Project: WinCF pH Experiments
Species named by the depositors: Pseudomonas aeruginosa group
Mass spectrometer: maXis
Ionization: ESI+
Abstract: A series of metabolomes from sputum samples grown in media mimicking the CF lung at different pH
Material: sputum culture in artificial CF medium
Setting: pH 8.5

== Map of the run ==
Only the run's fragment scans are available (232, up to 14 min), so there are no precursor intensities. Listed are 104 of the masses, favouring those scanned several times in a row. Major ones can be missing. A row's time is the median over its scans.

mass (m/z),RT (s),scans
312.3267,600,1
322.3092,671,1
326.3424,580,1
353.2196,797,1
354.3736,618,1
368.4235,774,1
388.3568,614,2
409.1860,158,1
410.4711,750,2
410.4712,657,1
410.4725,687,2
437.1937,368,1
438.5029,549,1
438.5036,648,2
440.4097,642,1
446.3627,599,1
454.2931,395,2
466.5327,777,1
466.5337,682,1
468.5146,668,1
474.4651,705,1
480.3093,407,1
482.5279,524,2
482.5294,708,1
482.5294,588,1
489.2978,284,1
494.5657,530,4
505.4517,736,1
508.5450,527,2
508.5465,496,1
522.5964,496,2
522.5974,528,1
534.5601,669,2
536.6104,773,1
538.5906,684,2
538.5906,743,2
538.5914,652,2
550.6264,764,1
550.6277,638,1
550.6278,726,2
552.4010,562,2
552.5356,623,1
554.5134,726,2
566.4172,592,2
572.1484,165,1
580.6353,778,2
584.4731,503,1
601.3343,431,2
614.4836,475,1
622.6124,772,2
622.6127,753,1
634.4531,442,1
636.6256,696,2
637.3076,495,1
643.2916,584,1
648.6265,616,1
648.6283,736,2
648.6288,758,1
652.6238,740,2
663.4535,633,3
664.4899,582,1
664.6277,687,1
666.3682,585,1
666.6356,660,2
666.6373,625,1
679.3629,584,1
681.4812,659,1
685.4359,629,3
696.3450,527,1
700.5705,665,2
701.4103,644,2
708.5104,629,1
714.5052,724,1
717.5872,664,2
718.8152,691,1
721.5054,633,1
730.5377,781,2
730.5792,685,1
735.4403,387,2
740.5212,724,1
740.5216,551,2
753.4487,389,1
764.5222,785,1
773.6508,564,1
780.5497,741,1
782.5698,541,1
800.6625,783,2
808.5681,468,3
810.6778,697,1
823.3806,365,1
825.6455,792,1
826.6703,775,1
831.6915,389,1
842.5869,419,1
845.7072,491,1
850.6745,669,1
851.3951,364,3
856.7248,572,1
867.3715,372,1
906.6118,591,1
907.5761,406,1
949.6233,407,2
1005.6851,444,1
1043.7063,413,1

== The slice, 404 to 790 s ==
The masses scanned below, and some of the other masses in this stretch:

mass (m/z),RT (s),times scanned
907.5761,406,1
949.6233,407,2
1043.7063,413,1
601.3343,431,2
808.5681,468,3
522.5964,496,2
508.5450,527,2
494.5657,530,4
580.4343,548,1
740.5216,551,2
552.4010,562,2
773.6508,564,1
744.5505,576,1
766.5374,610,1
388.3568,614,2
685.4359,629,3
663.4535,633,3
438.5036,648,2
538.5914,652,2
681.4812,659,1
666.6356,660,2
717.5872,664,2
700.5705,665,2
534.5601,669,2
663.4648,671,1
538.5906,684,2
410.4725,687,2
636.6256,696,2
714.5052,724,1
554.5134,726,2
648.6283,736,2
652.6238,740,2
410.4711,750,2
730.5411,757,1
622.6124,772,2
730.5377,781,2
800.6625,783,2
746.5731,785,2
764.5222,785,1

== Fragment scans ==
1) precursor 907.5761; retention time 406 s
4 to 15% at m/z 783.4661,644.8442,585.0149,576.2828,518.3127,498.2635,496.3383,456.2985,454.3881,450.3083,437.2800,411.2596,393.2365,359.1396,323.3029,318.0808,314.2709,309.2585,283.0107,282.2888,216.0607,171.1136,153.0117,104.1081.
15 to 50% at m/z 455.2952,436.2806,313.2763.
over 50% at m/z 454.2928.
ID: Composition C42H89N2O14P2+; not identified further.
Annotated peaks: m/z 454.3881 C27H52NO4+; m/z 436.2806 C21H43NO6P+; m/z 393.2365 C21H33N2O5+; m/z 283.0107 C10H8N2O6P+; m/z 171.1136 C8H15N2O2+

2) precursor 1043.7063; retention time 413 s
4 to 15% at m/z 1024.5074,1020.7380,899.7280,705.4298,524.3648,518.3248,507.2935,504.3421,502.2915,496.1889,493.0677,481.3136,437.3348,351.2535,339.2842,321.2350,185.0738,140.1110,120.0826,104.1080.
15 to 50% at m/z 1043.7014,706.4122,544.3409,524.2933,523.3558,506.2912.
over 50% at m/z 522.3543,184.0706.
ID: Best ion formula, uncertain: C52H105N2O14P2+. This scan alone may not settle the call. Some main peaks are unassigned, so the spectrum may be mixed.

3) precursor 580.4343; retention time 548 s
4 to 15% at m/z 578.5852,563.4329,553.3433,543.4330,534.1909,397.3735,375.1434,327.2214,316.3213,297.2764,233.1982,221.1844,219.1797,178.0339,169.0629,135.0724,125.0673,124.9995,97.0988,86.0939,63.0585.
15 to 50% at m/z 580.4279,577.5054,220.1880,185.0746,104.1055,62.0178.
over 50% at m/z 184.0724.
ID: Level 3: LPC 22:0 | C30H62NO7P | [M+H]+.
Annotated peaks: m/z 580.4279 C30H63NO7P+ precursor; m/z 316.3213 C19H42NO2+; m/z 169.0629 C5H14O4P+; m/z 124.9995 C2H6O4P+

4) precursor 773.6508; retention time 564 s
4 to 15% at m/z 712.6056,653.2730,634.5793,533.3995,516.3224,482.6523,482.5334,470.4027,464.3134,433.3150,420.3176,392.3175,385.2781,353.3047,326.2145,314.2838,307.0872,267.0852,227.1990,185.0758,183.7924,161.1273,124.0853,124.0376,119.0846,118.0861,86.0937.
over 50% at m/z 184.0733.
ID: SM 39:1;O2, C44H89N2O6P, [M+H]+; sphingomyelin by its class-specific fragments.
Annotated peaks: m/z 464.3134 C23H47NO6P+; m/z 353.3047 C22H41O3+; m/z 314.2838 C22H36N+; m/z 227.1990 C14H27O2+; m/z 161.1273 C7H17N2O2+; m/z 119.0846 C9H11+; m/z 118.0861 C5H12NO2+

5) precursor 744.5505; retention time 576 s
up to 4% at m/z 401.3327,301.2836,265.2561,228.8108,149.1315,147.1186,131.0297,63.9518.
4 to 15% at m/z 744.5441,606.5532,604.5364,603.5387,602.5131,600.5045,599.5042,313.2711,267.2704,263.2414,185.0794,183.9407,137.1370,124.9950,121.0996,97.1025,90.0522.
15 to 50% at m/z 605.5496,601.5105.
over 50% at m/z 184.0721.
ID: Best ion formula, uncertain: C41H79NO8P+.
Annotated peaks: m/z 744.5441 C41H79NO8P+ precursor; m/z 605.5496 C39H73O4+; m/z 602.5131 C38H68NO4+; m/z 599.5042 C39H67O4+

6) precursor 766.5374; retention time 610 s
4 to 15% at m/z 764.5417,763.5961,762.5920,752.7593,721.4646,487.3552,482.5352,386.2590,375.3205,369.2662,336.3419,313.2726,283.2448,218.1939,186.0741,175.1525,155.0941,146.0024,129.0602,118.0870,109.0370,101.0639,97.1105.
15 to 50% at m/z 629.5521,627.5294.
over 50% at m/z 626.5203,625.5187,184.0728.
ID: Composition C43H77NO8P+; not identified further.
Annotated peaks: m/z 629.5521 C41H73O4+; m/z 625.5187 C41H69O4+; m/z 487.3552 C27H52O5P+; m/z 313.2726 C19H37O3+; m/z 118.0870 C5H12NO2+

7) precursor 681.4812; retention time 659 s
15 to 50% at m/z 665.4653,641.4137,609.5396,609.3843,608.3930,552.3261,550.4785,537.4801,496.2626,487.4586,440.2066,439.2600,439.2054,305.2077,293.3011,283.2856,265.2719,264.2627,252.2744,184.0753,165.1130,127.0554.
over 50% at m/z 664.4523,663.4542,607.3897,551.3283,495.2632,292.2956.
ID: Best ion formula, uncertain: C42H67NO4P+. The selected precursor is its M+1 isotope peak.

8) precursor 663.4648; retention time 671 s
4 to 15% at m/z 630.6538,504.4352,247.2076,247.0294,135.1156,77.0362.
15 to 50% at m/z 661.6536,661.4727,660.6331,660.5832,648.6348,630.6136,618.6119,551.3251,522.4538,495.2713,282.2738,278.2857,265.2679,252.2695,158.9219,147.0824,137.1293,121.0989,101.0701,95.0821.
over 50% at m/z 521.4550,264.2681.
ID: Fragments with one fitting formula: 101.0701 C4H9N2O+.

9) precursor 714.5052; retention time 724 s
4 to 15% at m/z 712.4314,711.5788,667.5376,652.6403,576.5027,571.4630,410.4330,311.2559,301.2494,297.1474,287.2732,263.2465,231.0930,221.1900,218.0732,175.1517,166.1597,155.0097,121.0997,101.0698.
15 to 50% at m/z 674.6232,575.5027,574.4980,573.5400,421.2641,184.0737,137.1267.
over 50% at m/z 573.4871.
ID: Best ion formula, uncertain: C39H73NO8P+.
Annotated peaks: m/z 575.5027 C37H67O4+; m/z 574.4980 C33H69NO4P+; m/z 573.4871 C37H65O4+; m/z 410.4330 C27H56NO+; m/z 311.2559 C19H35O3+; m/z 287.2732 C21H35+; m/z 221.1900 C15H25O+; m/z 166.1597 C11H20N+; m/z 155.0097 C3H8O5P+

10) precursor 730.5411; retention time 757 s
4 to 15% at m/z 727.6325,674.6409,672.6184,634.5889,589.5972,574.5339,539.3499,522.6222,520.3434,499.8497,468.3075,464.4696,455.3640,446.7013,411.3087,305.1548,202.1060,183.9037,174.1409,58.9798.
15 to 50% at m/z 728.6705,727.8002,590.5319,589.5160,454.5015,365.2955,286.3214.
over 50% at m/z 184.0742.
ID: Best ion formula, uncertain: C40H77NO8P+.

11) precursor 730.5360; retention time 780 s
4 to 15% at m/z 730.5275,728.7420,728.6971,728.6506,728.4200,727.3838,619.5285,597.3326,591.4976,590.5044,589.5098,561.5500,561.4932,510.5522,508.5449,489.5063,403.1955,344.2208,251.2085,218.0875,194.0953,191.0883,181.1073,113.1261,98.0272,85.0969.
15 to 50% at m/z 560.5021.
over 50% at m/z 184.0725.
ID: Best ion formula, uncertain: C40H77NO8P+.
Annotated peaks: m/z 619.5285 C39H71O5+; m/z 591.4976 C37H67O5+; m/z 560.5021 C36H66NO3+; m/z 508.5449 C34H70NO+; m/z 194.0953 C14H12N+; m/z 181.1073 C7H17O5+

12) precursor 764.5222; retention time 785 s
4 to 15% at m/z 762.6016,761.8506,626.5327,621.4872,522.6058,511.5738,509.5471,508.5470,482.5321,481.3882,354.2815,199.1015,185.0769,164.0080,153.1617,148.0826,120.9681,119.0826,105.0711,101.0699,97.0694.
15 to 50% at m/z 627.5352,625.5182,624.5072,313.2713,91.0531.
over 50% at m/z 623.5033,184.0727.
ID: Composition C43H75NO8P+; not identified further. Likely class: Glycerophospholipids.
Annotated peaks: m/z 627.5352 C41H71O4+; m/z 625.5182 C41H69O4+; m/z 623.5033 C41H67O4+; m/z 508.5470 C34H70NO+; m/z 482.5321 C32H68NO+; m/z 481.3882 C29H53O5+; m/z 313.2713 C19H37O3+; m/z 120.9681 C2H2O4P+; m/z 91.0531 C7H7+

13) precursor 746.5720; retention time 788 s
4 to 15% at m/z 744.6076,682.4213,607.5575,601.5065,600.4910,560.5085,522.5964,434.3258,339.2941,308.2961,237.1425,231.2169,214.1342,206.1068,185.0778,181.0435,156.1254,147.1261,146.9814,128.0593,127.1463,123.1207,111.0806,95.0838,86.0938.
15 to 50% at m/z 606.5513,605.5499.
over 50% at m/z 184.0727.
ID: Composition C41H81NO8P+; not identified further. Likely class: Glycerophospholipids.
Annotated peaks: m/z 605.5499 C39H73O4+; m/z 522.5964 C36H76N+; m/z 308.2961 C20H38NO+; m/z 111.0806 C7H11O+

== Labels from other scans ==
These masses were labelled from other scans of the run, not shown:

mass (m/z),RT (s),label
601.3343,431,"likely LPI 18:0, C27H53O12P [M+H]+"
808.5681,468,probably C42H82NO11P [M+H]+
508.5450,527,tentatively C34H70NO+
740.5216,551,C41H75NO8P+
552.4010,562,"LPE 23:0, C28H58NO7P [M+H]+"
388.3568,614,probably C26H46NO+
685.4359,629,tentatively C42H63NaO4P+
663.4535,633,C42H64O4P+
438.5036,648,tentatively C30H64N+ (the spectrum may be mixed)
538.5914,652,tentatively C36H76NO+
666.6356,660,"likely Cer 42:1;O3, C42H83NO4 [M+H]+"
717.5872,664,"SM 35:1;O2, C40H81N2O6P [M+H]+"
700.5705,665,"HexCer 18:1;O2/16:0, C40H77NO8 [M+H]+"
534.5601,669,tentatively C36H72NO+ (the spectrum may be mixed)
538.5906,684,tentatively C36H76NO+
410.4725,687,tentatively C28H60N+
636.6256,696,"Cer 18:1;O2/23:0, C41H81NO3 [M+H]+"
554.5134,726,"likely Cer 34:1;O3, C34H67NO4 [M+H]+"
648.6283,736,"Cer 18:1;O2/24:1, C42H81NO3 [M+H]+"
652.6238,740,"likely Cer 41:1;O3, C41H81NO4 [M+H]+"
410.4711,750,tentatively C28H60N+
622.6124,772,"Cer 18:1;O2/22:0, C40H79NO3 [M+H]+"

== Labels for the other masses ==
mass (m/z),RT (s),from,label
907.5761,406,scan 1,C42H89N2O14P2+
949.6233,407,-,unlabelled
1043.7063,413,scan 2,tentatively C52H105N2O14P2+ (the spectrum may be mixed)
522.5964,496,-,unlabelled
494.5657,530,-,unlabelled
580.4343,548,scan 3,"LPC 22:0, C30H62NO7P [M+H]+"
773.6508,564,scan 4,"SM 39:1;O2, C44H89N2O6P [M+H]+"
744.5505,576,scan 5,tentatively C41H79NO8P+
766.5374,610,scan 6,C43H77NO8P+
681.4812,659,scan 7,perhaps an isotope peak of C42H67NO4P+
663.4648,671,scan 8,unlabelled
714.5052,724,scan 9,tentatively C39H73NO8P+
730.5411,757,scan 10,tentatively C40H77NO8P+
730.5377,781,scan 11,tentatively C40H77NO8P+
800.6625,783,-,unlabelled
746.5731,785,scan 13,C41H81NO8P+
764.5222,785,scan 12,C43H75NO8P+